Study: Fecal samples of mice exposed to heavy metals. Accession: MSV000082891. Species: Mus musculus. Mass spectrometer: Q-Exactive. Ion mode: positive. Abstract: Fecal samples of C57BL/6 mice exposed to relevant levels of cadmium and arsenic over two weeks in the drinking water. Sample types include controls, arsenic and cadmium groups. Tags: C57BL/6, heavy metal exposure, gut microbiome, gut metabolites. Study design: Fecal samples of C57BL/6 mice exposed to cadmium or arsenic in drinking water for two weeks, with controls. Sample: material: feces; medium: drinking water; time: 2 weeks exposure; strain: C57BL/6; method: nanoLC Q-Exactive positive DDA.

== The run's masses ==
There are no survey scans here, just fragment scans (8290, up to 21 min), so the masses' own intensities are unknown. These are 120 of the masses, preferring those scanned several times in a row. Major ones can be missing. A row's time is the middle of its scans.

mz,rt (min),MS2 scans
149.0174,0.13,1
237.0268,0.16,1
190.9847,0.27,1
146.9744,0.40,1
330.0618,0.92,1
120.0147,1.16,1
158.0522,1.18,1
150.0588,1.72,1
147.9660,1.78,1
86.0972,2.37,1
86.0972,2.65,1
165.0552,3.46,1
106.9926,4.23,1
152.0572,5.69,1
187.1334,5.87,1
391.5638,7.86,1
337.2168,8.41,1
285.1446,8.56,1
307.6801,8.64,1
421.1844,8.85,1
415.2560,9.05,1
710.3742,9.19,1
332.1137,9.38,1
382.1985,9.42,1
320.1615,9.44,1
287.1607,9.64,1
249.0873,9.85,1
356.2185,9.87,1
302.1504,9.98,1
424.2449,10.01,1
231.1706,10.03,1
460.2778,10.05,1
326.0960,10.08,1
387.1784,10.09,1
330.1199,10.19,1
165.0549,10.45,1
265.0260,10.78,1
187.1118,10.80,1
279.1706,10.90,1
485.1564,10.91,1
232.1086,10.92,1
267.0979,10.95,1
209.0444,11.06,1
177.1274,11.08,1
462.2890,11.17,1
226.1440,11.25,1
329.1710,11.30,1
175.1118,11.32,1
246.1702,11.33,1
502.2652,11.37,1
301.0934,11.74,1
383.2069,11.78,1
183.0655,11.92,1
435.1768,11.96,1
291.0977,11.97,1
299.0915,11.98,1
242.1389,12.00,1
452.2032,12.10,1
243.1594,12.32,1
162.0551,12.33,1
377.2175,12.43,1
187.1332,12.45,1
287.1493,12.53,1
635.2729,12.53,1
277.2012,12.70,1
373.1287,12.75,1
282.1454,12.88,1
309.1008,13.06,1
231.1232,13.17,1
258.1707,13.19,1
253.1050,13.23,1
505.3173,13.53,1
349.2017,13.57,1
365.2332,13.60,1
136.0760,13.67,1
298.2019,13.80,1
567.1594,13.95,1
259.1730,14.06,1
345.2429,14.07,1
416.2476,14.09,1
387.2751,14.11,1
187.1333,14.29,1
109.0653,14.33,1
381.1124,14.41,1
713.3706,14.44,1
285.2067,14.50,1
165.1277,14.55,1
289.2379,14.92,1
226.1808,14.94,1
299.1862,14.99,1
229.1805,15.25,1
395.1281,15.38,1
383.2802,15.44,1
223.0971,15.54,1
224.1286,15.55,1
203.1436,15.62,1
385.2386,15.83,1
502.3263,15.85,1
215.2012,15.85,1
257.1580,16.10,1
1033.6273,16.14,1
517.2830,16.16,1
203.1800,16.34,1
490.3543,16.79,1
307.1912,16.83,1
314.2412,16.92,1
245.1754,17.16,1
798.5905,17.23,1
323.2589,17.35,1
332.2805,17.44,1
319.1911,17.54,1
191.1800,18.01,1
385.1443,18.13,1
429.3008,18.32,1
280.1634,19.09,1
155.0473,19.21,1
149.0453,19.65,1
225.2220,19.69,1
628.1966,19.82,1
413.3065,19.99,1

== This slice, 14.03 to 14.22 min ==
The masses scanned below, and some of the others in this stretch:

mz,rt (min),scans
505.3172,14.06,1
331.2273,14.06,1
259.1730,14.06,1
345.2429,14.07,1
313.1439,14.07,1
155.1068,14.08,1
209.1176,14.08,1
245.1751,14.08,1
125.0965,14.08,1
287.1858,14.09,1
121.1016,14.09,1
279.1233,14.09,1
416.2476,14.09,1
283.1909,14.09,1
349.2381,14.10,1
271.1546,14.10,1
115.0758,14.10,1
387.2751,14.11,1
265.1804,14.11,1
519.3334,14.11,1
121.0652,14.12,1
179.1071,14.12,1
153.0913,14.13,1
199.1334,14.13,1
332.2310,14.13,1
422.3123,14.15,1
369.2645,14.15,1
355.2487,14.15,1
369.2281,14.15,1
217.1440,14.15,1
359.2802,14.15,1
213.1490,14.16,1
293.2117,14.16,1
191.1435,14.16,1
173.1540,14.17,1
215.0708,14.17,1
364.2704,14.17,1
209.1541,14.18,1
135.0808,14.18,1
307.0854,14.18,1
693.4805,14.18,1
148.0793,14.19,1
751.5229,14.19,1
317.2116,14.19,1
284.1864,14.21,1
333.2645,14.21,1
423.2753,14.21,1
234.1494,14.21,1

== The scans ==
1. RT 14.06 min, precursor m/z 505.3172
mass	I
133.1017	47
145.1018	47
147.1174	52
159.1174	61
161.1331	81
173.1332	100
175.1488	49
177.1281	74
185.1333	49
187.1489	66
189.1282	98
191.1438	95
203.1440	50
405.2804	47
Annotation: Ion C29H45O7+, likely [M+H]+ of C29H44O7; structure open. Confidence 0.97.
Assigned peaks:
- m/z 405.2804 C28H37O2+
- m/z 203.1440 C14H19O+
- m/z 191.1438 C13H19O+
- m/z 189.1282 C13H17O+
- m/z 187.1489 C14H19+
- m/z 185.1333 C14H17+
- m/z 177.1281 C12H17O+
- m/z 175.1488 C13H19+
- m/z 173.1332 C13H17+
- m/z 161.1331 C12H17+
- m/z 159.1174 C12H15+
- m/z 147.1174 C11H15+
- m/z 145.1018 C11H13+
- m/z 133.1017 C10H13+

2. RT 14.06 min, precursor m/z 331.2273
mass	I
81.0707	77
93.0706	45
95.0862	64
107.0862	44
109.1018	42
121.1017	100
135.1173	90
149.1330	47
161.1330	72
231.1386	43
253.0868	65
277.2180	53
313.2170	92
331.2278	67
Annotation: Ion formula C21H31O3+; adduct and structure open. Confidence 0.99.
Assigned peaks:
- m/z 331.2278 C21H31O3+ (precursor)
- m/z 313.2170 C21H29O2+ loss of H2O
- m/z 277.2180 C18H29O2+ loss of C3H2O
- m/z 231.1386 C15H19O2+
- m/z 161.1330 C12H17+
- m/z 149.1330 C11H17+
- m/z 135.1173 C10H15+
- m/z 121.1017 C9H13+
- m/z 109.1018 C8H13+
- m/z 107.0862 C8H11+
- m/z 95.0862 C7H11+
- m/z 93.0706 C7H9+
- m/z 81.0707 C6H9+

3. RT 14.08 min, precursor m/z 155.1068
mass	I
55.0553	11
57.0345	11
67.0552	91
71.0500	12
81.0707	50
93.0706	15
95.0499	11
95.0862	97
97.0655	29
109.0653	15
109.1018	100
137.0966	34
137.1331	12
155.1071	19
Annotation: Ion formula C9H15O2+; adduct and structure open. Confidence 1.00.
Assigned peaks:
- m/z 155.1071 C9H15O2+ (precursor)
- m/z 137.0966 C9H13O+ loss of H2O
- m/z 109.1018 C8H13+ loss of CH2O2
- m/z 109.0653 C7H9O+ loss of C2H6O
- m/z 97.0655 C6H9O+ loss of C3H6O
- m/z 95.0862 C7H11+ loss of C2H4O2
- m/z 95.0499 C6H7O+ loss of C3H8O
- m/z 93.0706 C7H9+ loss of C2H6O2
- m/z 81.0707 C6H9+ loss of C3H6O2
- m/z 71.0500 C4H7O+ loss of C5H8O
- m/z 67.0552 C5H7+ loss of C4H8O2
- m/z 57.0345 C3H5O+ loss of C6H10O
- m/z 55.0553 C4H7+

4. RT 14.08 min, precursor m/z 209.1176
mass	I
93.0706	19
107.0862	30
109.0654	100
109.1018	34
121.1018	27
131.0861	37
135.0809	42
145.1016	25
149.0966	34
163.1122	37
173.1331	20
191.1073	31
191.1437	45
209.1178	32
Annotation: Ion formula C12H17O3+; adduct and structure open. Confidence 0.99.
Assigned peaks:
- m/z 209.1178 C12H17O3+ (precursor)
- m/z 191.1073 C12H15O2+ loss of H2O
- m/z 163.1122 C11H15O+ loss of CH2O2
- m/z 149.0966 C10H13O+ loss of C2H4O2
- m/z 145.1016 C11H13+ loss of CH2O2 + H2O
- m/z 135.0809 C9H11O+ loss of C3H6O2
- m/z 131.0861 C10H11+ loss of C2H6O3
- m/z 121.1018 C9H13+ loss of C3H4O3
- m/z 109.1018 C8H13+
- m/z 109.0654 C7H9O+
- m/z 107.0862 C8H11+
- m/z 93.0706 C7H9+

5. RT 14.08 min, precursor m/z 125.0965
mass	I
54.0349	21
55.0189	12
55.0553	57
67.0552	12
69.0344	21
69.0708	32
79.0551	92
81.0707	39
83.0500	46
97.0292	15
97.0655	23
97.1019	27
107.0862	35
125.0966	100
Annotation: Ion formula C8H13O+; adduct and structure open. Confidence 0.99.
Assigned peaks:
- m/z 125.0966 C8H13O+ (precursor)
- m/z 107.0862 C8H11+ loss of H2O
- m/z 97.1019 C7H13+ loss of CO
- m/z 97.0655 C6H9O+ loss of C2H4
- m/z 83.0500 C5H7O+ loss of C3H6
- m/z 81.0707 C6H9+ loss of C2H4O
- m/z 79.0551 C6H7+ loss of C2H6O
- m/z 69.0708 C5H9+ loss of C3H4O
- m/z 69.0344 C4H5O+ loss of C4H8
- m/z 67.0552 C5H7+ loss of C3H6O
- m/z 55.0553 C4H7+ loss of C4H6O
- m/z 55.0189 C3H3O+ loss of C5H10

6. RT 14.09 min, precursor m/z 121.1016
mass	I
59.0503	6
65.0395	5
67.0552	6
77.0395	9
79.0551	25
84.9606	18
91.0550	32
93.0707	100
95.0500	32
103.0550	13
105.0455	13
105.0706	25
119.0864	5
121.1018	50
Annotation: Ion formula C9H13+; adduct and structure open. Confidence 1.00.
Assigned peaks:
- m/z 121.1018 C9H13+ (precursor)
- m/z 105.0706 C8H9+ loss of CH4
- m/z 93.0707 C7H9+ loss of C2H4
- m/z 91.0550 C7H7+ loss of C2H6
- m/z 79.0551 C6H7+ loss of C3H6
- m/z 77.0395 C6H5+ loss of C3H8
- m/z 67.0552 C5H7+ loss of C4H6
- m/z 65.0395 C5H5+ loss of C4H8
Ranked candidates for C9H14O [M+H-H2O]+:
- 2-methylocta-3,5,7-trien-2-ol, C=CC=CC=CC(C)(C)O, p=6%
- nona-3,5,7-trien-2-ol, CC=CC=CC=CC(C)O, p=6%
- 2,6-dimethylhept-5-en-3-yn-2-ol, CC(C)=CC#CC(C)(C)O, p=4%
- other, p=84%

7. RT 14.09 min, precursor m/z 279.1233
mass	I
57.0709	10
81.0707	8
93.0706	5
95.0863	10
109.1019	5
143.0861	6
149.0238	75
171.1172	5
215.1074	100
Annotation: Ion C15H19O5+, likely [M+H]+ of C15H18O5; structure open. Confidence 0.92.
Assigned peaks:
- m/z 215.1074 C14H15O2+ loss of CH2O2 + H2O
- m/z 171.1172 C13H15+
- m/z 149.0238 C8H5O3+
- m/z 143.0861 C11H11+
- m/z 109.1019 C8H13+
- m/z 95.0863 C7H11+
- m/z 93.0706 C7H9+
- m/z 81.0707 C6H9+
- m/z 57.0709 C4H9+

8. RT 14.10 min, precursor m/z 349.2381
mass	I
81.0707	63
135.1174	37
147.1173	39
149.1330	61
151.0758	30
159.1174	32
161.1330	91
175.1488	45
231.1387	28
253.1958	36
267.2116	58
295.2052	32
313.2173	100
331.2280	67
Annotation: Level 3: related to the [M+H-H2O]+ ion of aphidicolin, CC1(CO)C(O)CCC2(C)C1CCC1CC3CC12CCC3(O)CO, with +CO (+27.9949 Da). (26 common, 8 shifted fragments) Ion formula C21H33O4+. The formula is firmer than the structure.
Assigned peaks:
- m/z 331.2280 C21H31O3+ loss of H2O
- m/z 313.2173 C21H29O2+ loss of 2 H2O
- m/z 267.2116 C20H27+
- m/z 231.1387 C15H19O2+
- m/z 175.1488 C13H19+
- m/z 161.1330 C12H17+
- m/z 159.1174 C12H15+
- m/z 149.1330 C11H17+
- m/z 147.1173 C11H15+
- m/z 135.1174 C10H15+
- m/z 81.0707 C6H9+

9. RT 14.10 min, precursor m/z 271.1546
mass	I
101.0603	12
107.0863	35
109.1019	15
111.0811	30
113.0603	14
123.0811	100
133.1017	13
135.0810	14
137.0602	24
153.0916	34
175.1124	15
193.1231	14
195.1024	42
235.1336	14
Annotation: Ion formula C14H23O5+; adduct and structure open. Confidence 0.93.
Assigned peaks:
- m/z 235.1336 C14H19O3+ loss of 2 H2O
- m/z 195.1024 C11H15O3+ loss of C3H8O2
- m/z 193.1231 C12H17O2+ loss of C2H6O3
- m/z 175.1124 C12H15O+
- m/z 153.0916 C9H13O2+
- m/z 137.0602 C8H9O2+
- m/z 135.0810 C9H11O+
- m/z 133.1017 C10H13+
- m/z 123.0811 C8H11O+
- m/z 113.0603 C6H9O2+
- m/z 111.0811 C7H11O+
- m/z 109.1019 C8H13+
- m/z 107.0863 C8H11+
- m/z 101.0603 C5H9O2+

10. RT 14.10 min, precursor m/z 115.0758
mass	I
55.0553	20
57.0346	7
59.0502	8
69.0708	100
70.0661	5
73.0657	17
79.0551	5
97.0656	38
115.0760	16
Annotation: Ion formula C6H11O2+; adduct and structure open. Confidence 1.00. Likely class: Lactones.
Assigned peaks:
- m/z 115.0760 C6H11O2+ (precursor)
- m/z 97.0656 C6H9O+ loss of H2O
- m/z 79.0551 C6H7+ loss of 2 H2O
- m/z 73.0657 C4H9O+ loss of C2H2O
- m/z 69.0708 C5H9+ loss of CH2O2
- m/z 59.0502 C3H7O+ loss of C3H4O
- m/z 57.0346 C3H5O+ loss of C3H6O
- m/z 55.0553 C4H7+ loss of C2H4O2

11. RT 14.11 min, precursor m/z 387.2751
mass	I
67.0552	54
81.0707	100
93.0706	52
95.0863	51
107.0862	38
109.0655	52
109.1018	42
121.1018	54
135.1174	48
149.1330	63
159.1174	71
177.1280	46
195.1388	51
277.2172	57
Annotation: Tentatively the lipid MG 18:2;O2 (C21H38O6, [M+H]+). Confidence 0.51.
Assigned peaks:
- m/z 277.2172 C18H29O2+
- m/z 195.1388 C12H19O2+
- m/z 177.1280 C12H17O+
- m/z 159.1174 C12H15+
- m/z 149.1330 C11H17+
- m/z 135.1174 C10H15+
- m/z 121.1018 C9H13+
- m/z 109.1018 C8H13+
- m/z 109.0655 C7H9O+
- m/z 107.0862 C8H11+
- m/z 95.0863 C7H11+
- m/z 93.0706 C7H9+
- m/z 81.0707 C6H9+
- m/z 67.0552 C5H7+

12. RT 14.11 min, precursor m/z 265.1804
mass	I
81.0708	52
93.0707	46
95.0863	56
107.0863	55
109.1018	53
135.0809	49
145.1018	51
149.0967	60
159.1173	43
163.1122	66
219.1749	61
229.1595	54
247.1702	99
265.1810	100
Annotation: Ion formula C16H25O3+; adduct and structure open. Confidence 0.99.
Assigned peaks:
- m/z 265.1810 C16H25O3+ (precursor)
- m/z 247.1702 C16H23O2+ loss of H2O
- m/z 229.1595 C16H21O+ loss of 2 H2O
- m/z 219.1749 C15H23O+ loss of CH2O2
- m/z 163.1122 C11H15O+
- m/z 159.1173 C12H15+
- m/z 149.0967 C10H13O+
- m/z 145.1018 C11H13+
- m/z 135.0809 C9H11O+
- m/z 109.1018 C8H13+
- m/z 107.0863 C8H11+
- m/z 95.0863 C7H11+
- m/z 93.0707 C7H9+
- m/z 81.0708 C6H9+

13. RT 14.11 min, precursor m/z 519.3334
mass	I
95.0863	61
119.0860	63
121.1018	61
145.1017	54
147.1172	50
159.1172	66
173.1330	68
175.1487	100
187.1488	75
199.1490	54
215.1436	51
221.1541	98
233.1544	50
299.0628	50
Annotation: Best ion formula, uncertain: C30H47O7+. Confidence 0.88.
Assigned peaks:
- m/z 233.1544 C15H21O2+
- m/z 221.1541 C14H21O2+
- m/z 215.1436 C15H19O+
- m/z 199.1490 C15H19+
- m/z 187.1488 C14H19+
- m/z 175.1487 C13H19+
- m/z 173.1330 C13H17+
- m/z 159.1172 C12H15+
- m/z 147.1172 C11H15+
- m/z 145.1017 C11H13+
- m/z 121.1018 C9H13+
- m/z 119.0860 C9H11+
- m/z 95.0863 C7H11+

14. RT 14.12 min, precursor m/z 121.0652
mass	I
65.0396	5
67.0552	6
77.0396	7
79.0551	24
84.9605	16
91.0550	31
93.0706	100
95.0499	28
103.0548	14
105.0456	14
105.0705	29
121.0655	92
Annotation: Ion formula C8H9O+; adduct and structure open. Confidence 1.00. Likely class: Benzene and substituted derivatives.
Assigned peaks:
- m/z 121.0655 C8H9O+ (precursor)
- m/z 103.0548 C8H7+ loss of H2O
- m/z 95.0499 C6H7O+ loss of C2H2
- m/z 93.0706 C7H9+ loss of CO
- m/z 91.0550 C7H7+ loss of CH2O
- m/z 79.0551 C6H7+ loss of C2H2O
- m/z 77.0396 C6H5+ loss of C2H4O
- m/z 67.0552 C5H7+ loss of C3H2O
- m/z 65.0396 C5H5+ loss of C3H4O

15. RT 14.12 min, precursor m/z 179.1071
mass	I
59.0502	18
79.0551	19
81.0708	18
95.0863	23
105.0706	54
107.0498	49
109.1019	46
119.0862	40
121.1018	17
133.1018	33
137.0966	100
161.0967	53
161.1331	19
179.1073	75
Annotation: Ion formula C11H15O2+; adduct and structure open. Confidence 1.00. Likely class: Organooxygen compounds.
Assigned peaks:
- m/z 179.1073 C11H15O2+ (precursor)
- m/z 161.0967 C11H13O+ loss of H2O
- m/z 137.0966 C9H13O+ loss of C2H2O
- m/z 133.1018 C10H13+ loss of CH2O2
- m/z 121.1018 C9H13+ loss of C2H2O2
- m/z 119.0862 C9H11+ loss of C2H4O2
- m/z 109.1019 C8H13+ loss of C3H2O2
- m/z 107.0498 C7H7O+ loss of C4H8O
- m/z 105.0706 C8H9+ loss of C3H6O2
- m/z 95.0863 C7H11+ loss of C4H4O2
- m/z 81.0708 C6H9+ loss of C5H6O2
- m/z 79.0551 C6H7+
- m/z 59.0502 C3H7O+

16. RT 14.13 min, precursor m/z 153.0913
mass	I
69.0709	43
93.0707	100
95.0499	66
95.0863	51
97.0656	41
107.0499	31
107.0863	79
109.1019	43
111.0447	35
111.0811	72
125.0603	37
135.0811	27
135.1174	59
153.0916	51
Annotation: Ion formula C9H13O2+; adduct and structure open. Confidence 1.00.
Assigned peaks:
- m/z 153.0916 C9H13O2+ (precursor)
- m/z 135.0811 C9H11O+ loss of H2O
- m/z 125.0603 C7H9O2+ loss of C2H4
- m/z 111.0811 C7H11O+ loss of C2H2O
- m/z 111.0447 C6H7O2+ loss of C3H6
- m/z 109.1019 C8H13+ loss of CO2
- m/z 107.0863 C8H11+ loss of CH2O2
- m/z 107.0499 C7H7O+ loss of C2H6O
- m/z 97.0656 C6H9O+ loss of C3H4O
- m/z 95.0863 C7H11+ loss of C2H2O2
- m/z 95.0499 C6H7O+ loss of C3H6O
- m/z 93.0707 C7H9+ loss of C2H4O2
- m/z 69.0709 C5H9+ loss of C4H4O2

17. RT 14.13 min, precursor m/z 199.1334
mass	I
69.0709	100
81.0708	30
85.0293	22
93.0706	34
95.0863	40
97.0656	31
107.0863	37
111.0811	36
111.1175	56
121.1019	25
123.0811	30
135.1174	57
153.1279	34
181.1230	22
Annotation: Level 3: related to the [M+H-H2O]+ ion of 10-Hydroxydecanoic acid, O=C(O)CCCCCCCCCO, with +CO (+27.9949 Da). (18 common, 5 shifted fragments) That gives C11H19O3+. The link is tentative.
Assigned peaks:
- m/z 181.1230 C11H17O2+ loss of H2O
- m/z 153.1279 C10H17O+ loss of CH2O2
- m/z 135.1174 C10H15+ loss of CH2O2 + H2O
- m/z 123.0811 C8H11O+ loss of C3H8O2
- m/z 111.1175 C8H15+ loss of C3H4O3
- m/z 111.0811 C7H11O+ loss of C4H8O2
- m/z 107.0863 C8H11+ loss of C3H8O3
- m/z 97.0656 C6H9O+
- m/z 95.0863 C7H11+
- m/z 93.0706 C7H9+
- m/z 85.0293 C4H5O2+
- m/z 81.0708 C6H9+
- m/z 69.0709 C5H9+

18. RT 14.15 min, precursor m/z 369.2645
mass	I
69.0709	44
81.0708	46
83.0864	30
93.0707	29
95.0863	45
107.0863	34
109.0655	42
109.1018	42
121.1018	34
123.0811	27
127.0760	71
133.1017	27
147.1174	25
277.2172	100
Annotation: Elutes with scan 11, and together they fit one molecule, C21H38O6, as [M+H]+ there and [M+H-H2O]+ here. The ion is then C21H37O5+.
Assigned peaks:
- m/z 277.2172 C18H29O2+ loss of C3H8O3
- m/z 147.1174 C11H15+
- m/z 133.1017 C10H13+
- m/z 127.0760 C7H11O2+
- m/z 123.0811 C8H11O+
- m/z 121.1018 C9H13+
- m/z 109.1018 C8H13+
- m/z 109.0655 C7H9O+
- m/z 107.0863 C8H11+
- m/z 95.0863 C7H11+
- m/z 93.0707 C7H9+
- m/z 83.0864 C6H11+
- m/z 81.0708 C6H9+
- m/z 69.0709 C5H9+

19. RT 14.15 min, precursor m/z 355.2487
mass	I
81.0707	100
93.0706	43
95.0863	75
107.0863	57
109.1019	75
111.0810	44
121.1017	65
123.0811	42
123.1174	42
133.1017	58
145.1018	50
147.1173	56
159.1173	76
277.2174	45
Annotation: Level 3: related to the [M+H]+ ion of Sterebin A, CC(=O)C=CC1C(C)(O)C(O)C(O)C2C(C)(C)CCCC21C, with +C2H4O (+44.0262 Da). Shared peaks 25, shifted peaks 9. So [M+H]+ of C20H34O5. The scaffold is a hypothesis.
Assigned peaks:
- m/z 159.1173 C12H15+
- m/z 147.1173 C11H15+
- m/z 145.1018 C11H13+
- m/z 133.1017 C10H13+
- m/z 123.1174 C9H15+
- m/z 123.0811 C8H11O+
- m/z 121.1017 C9H13+
- m/z 111.0810 C7H11O+
- m/z 109.1019 C8H13+
- m/z 107.0863 C8H11+
- m/z 95.0863 C7H11+
- m/z 93.0706 C7H9+
- m/z 81.0707 C6H9+

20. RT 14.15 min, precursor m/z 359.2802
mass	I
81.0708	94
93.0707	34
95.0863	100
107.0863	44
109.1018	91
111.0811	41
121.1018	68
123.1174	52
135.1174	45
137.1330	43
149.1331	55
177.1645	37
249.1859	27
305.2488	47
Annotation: Ion C20H39O5+, likely [M+H]+ of C20H38O5; structure open. Confidence 0.95.
Assigned peaks:
- m/z 305.2488 C20H33O2+ loss of 3 H2O
- m/z 177.1645 C13H21+
- m/z 149.1331 C11H17+
- m/z 137.1330 C10H17+
- m/z 135.1174 C10H15+
- m/z 123.1174 C9H15+
- m/z 121.1018 C9H13+
- m/z 111.0811 C7H11O+
- m/z 109.1018 C8H13+
- m/z 107.0863 C8H11+
- m/z 95.0863 C7H11+
- m/z 93.0707 C7H9+
- m/z 81.0708 C6H9+

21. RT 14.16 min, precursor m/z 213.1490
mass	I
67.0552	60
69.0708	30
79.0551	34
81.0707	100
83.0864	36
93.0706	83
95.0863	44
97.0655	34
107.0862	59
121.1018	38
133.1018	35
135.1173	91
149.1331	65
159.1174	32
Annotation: Ion formula C12H21O3+; adduct and structure open. Confidence 1.00.
Assigned peaks:
- m/z 159.1174 C12H15+ loss of 3 H2O
- m/z 149.1331 C11H17+ loss of CH2O2 + H2O
- m/z 135.1173 C10H15+ loss of C2H6O3
- m/z 133.1018 C10H13+
- m/z 121.1018 C9H13+ loss of C3H8O3
- m/z 107.0862 C8H11+
- m/z 97.0655 C6H9O+
- m/z 95.0863 C7H11+
- m/z 93.0706 C7H9+
- m/z 83.0864 C6H11+
- m/z 81.0707 C6H9+
- m/z 79.0551 C6H7+
- m/z 69.0708 C5H9+
- m/z 67.0552 C5H7+

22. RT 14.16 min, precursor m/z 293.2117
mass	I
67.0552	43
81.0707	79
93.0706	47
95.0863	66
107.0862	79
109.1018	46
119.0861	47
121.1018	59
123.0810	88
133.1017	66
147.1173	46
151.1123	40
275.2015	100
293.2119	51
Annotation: Ion formula C18H29O3+; adduct and structure open. Confidence 1.00. Likely class: Fatty Acyls.
Assigned peaks:
- m/z 293.2119 C18H29O3+ (precursor)
- m/z 275.2015 C18H27O2+ loss of H2O
- m/z 151.1123 C10H15O+
- m/z 147.1173 C11H15+
- m/z 133.1017 C10H13+
- m/z 123.0810 C8H11O+
- m/z 121.1018 C9H13+
- m/z 119.0861 C9H11+
- m/z 109.1018 C8H13+
- m/z 107.0862 C8H11+
- m/z 95.0863 C7H11+
- m/z 93.0706 C7H9+
- m/z 81.0707 C6H9+
- m/z 67.0552 C5H7+

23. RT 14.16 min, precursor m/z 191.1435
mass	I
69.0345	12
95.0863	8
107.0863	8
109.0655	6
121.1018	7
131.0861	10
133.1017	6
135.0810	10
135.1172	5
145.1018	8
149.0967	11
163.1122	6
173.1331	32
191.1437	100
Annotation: Ion formula C13H19O+; adduct and structure open. Confidence 1.00.
Assigned peaks:
- m/z 191.1437 C13H19O+ (precursor)
- m/z 173.1331 C13H17+ loss of H2O
- m/z 163.1122 C11H15O+ loss of C2H4
- m/z 149.0967 C10H13O+ loss of C3H6
- m/z 145.1018 C11H13+ loss of C2H6O
- m/z 135.1172 C10H15+ loss of C3H4O
- m/z 135.0810 C9H11O+ loss of C4H8
- m/z 133.1017 C10H13+ loss of C3H6O
- m/z 131.0861 C10H11+ loss of C3H8O
- m/z 121.1018 C9H13+ loss of C4H6O
- m/z 109.0655 C7H9O+ loss of C6H10
- m/z 107.0863 C8H11+ loss of C5H8O
- m/z 95.0863 C7H11+ loss of C6H8O
- m/z 69.0345 C4H5O+

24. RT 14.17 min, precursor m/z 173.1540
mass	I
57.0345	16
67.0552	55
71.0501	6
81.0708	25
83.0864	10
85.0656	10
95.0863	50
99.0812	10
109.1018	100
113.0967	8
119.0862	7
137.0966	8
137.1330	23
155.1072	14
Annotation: Ion C10H21O2+, likely [M+H]+ of C10H20O2; structure open. Confidence 0.88.
Assigned peaks:
- m/z 137.1330 C10H17+ loss of 2 H2O
- m/z 113.0967 C7H13O+ loss of C3H8O
- m/z 109.1018 C8H13+
- m/z 99.0812 C6H11O+ loss of C4H10O
- m/z 95.0863 C7H11+
- m/z 85.0656 C5H9O+ loss of C5H12O
- m/z 83.0864 C6H11+ loss of C4H10O2
- m/z 81.0708 C6H9+
- m/z 71.0501 C4H7O+
- m/z 67.0552 C5H7+
- m/z 57.0345 C3H5O+

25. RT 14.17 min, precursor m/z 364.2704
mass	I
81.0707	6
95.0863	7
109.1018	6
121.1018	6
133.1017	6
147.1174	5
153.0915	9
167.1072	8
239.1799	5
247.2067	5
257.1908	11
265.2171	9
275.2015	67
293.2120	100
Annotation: Ion C18H38NO6+, likely [M+NH4]+ of C18H34O6; structure open. Confidence 0.99. Likely class: Fatty Acyls.
Assigned peaks:
- m/z 293.2120 C18H29O3+
- m/z 275.2015 C18H27O2+
- m/z 265.2171 C17H29O2+
- m/z 247.2067 C17H27O+
- m/z 167.1072 C10H15O2+
- m/z 153.0915 C9H13O2+
- m/z 147.1174 C11H15+
- m/z 133.1017 C10H13+
- m/z 121.1018 C9H13+
- m/z 109.1018 C8H13+
- m/z 95.0863 C7H11+
- m/z 81.0707 C6H9+

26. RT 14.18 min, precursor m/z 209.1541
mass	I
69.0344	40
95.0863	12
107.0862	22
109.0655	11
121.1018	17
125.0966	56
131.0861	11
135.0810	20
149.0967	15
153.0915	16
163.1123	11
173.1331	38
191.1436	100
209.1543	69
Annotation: Ion formula C13H21O2+; adduct and structure open. Confidence 1.00.
Assigned peaks:
- m/z 209.1543 C13H21O2+ (precursor)
- m/z 191.1436 C13H19O+ loss of H2O
- m/z 173.1331 C13H17+ loss of 2 H2O
- m/z 163.1123 C11H15O+ loss of C2H6O
- m/z 153.0915 C9H13O2+ loss of C4H8
- m/z 149.0967 C10H13O+ loss of C3H8O
- m/z 135.0810 C9H11O+ loss of C4H10O
- m/z 131.0861 C10H11+
- m/z 125.0966 C8H13O+ loss of C5H8O
- m/z 121.1018 C9H13+ loss of C4H8O2
- m/z 109.0655 C7H9O+
- m/z 107.0862 C8H11+
- m/z 95.0863 C7H11+
- m/z 69.0344 C4H5O+

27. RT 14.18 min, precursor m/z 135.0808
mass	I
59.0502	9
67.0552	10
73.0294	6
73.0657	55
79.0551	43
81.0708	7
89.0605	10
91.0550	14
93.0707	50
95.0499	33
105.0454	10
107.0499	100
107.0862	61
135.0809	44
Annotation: Ion formula C9H11O+; adduct and structure open. Confidence 1.00.
Assigned peaks:
- m/z 135.0809 C9H11O+ (precursor)
- m/z 107.0862 C8H11+ loss of CO
- m/z 107.0499 C7H7O+ loss of C2H4
- m/z 95.0499 C6H7O+ loss of C3H4
- m/z 93.0707 C7H9+ loss of C2H2O
- m/z 91.0550 C7H7+ loss of C2H4O
- m/z 81.0708 C6H9+ loss of C3H2O
- m/z 79.0551 C6H7+ loss of C3H4O
- m/z 67.0552 C5H7+ loss of C4H4O
- m/z 59.0502 C3H7O+ loss of C6H4

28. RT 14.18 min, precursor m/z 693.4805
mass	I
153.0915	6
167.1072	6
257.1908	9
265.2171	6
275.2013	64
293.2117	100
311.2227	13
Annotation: Elutes with scan 25, and the two masses fit one molecule, C18H34O6, as [M+NH4]+ there and [2M+H]+ here. That would make the ion C36H69O12+.
Assigned peaks:
- m/z 311.2227 C18H31O4+
- m/z 293.2117 C18H29O3+
- m/z 275.2013 C18H27O2+
- m/z 265.2171 C17H29O2+
- m/z 257.1908 C18H25O+
- m/z 167.1072 C10H15O2+
- m/z 153.0915 C9H13O2+
Ranked candidates for C18H34O6 [2M+H]+:
- Phloionic acid, O=C(O)CCCCCCCC(O)C(O)CCCCCCCC(=O)O, p=20%
- other, p=80%

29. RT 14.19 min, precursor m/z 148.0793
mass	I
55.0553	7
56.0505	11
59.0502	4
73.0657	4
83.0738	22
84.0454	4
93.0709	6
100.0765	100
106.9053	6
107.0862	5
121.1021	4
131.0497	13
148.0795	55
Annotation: Ion C6H14NOS+, likely [M+H]+ of C6H13NOS; structure open. Confidence 0.94.
Assigned peaks:
- m/z 148.0795 C6H14NOS+ (precursor)
- m/z 100.0765 C5H10NO+ loss of CH4S
- m/z 84.0454 C4H6NO+
- m/z 73.0657 C4H9O+ loss of C2H5NS
- m/z 59.0502 C3H7O+ loss of C3H7NS
- m/z 56.0505 C3H6N+ loss of C3H8OS
- m/z 55.0553 C4H7+ loss of C2H7NOS

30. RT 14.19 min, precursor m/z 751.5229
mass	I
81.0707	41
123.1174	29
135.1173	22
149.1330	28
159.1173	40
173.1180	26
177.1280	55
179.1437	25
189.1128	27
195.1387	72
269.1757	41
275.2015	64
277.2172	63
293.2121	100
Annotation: Fragments with one fitting formula: 159.1173 C12H15+, 149.1330 C11H17+, 135.1173 C10H15+, 123.1174 C9H15+, 81.0707 C6H9+. Tentative formulas, best first: C39H75O13+ 0.48. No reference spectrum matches.

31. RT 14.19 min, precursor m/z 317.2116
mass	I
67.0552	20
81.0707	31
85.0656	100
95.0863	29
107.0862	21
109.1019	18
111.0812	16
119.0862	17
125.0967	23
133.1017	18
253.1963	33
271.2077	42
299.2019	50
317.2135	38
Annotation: Ion formula C20H29O3+; adduct and structure open. Confidence 1.00.
Assigned peaks:
- m/z 317.2135 C20H29O3+ (precursor)
- m/z 299.2019 C20H27O2+ loss of H2O
- m/z 271.2077 C19H27O+ loss of CH2O2
- m/z 253.1963 C19H25+ loss of CH2O2 + H2O
- m/z 133.1017 C10H13+
- m/z 125.0967 C8H13O+
- m/z 119.0862 C9H11+
- m/z 111.0812 C7H11O+
- m/z 109.1019 C8H13+
- m/z 107.0862 C8H11+
- m/z 95.0863 C7H11+
- m/z 85.0656 C5H9O+
- m/z 81.0707 C6H9+
- m/z 67.0552 C5H7+

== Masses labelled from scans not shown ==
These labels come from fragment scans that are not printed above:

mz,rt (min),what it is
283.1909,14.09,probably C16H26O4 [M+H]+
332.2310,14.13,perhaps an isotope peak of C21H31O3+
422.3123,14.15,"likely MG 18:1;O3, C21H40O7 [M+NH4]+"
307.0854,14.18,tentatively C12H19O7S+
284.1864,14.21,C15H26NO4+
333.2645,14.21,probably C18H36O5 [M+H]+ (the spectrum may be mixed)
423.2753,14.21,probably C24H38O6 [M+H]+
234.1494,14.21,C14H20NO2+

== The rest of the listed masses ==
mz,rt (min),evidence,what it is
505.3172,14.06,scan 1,probably C29H44O7 [M+H]+
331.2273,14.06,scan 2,C21H31O3+
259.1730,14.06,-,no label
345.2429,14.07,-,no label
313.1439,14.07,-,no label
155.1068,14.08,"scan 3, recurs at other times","C9H15O2+ (perhaps background, or a peak's tail)"
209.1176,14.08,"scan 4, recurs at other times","C12H17O3+ (perhaps background, or a peak's tail)"
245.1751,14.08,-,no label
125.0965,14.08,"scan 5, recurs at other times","C8H13O+ (perhaps background, or a peak's tail)"
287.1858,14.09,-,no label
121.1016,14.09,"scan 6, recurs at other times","C9H13+ (perhaps background, or a peak's tail)"
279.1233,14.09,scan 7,probably C15H18O5 [M+H]+
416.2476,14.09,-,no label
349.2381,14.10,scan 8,C21H33O4+
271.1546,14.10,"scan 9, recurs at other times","C14H23O5+ (perhaps background, or a peak's tail)"
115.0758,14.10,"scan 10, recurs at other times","C6H11O2+ (perhaps background, or a peak's tail)"
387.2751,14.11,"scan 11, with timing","tentatively MG 18:2;O2, C21H38O6 [M+H]+, though it may just be [M+H-H2O]+ of the molecule that gives 422.3123 (likely MG 18:1;O3)"
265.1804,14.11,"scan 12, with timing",probably [M+H-H2O]+ of the molecule that gives 283.1909 (C16H26O4)
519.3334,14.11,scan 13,tentatively C30H47O7+
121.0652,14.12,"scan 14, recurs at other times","C8H9O+ (perhaps background, or a peak's tail)"
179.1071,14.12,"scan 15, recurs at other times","C11H15O2+ (perhaps background, or a peak's tail)"
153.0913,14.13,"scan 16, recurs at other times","C9H13O2+ (perhaps background, or a peak's tail)"
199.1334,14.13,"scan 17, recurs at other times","C11H19O3+ (perhaps background, or a peak's tail)"
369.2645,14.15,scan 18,C21H37O5+
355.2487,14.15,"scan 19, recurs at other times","probably C20H34O5 [M+H]+ (perhaps background, or a peak's tail)"
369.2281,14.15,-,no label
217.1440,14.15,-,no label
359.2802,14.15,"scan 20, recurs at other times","probably C20H38O5 [M+H]+ (perhaps background, or a peak's tail)"
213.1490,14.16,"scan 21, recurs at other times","C12H21O3+ (perhaps background, or a peak's tail)"
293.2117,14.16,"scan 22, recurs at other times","C18H29O3+ (perhaps background, or a peak's tail)"
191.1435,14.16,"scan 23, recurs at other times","C13H19O+ (perhaps background, or a peak's tail)"
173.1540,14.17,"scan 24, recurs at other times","probably C10H20O2 [M+H]+ (perhaps background, or a peak's tail)"
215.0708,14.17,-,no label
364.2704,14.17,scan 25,probably C18H34O6 [M+NH4]+
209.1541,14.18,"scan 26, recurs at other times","C13H21O2+ (perhaps background, or a peak's tail)"
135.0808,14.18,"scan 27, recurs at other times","C9H11O+ (perhaps background, or a peak's tail)"
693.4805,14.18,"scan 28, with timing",probably [2M+H]+ of the molecule that gives 364.2704 (C18H34O6)
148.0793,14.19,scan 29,probably C6H13NOS [M+H]+
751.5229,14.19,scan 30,no label
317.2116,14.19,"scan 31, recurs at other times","C20H29O3+ (perhaps background, or a peak's tail)"

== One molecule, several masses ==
- At 14.09 min, 2 masses probably come from one molecule, C16H26O4: 283.1909 [M+H]+ and 265.1804 [M+H-H2O]+.
- At 14.17 min, 2 masses probably come from one molecule, C18H34O6: 364.2704 [M+NH4]+ and 693.4805 [2M+H]+.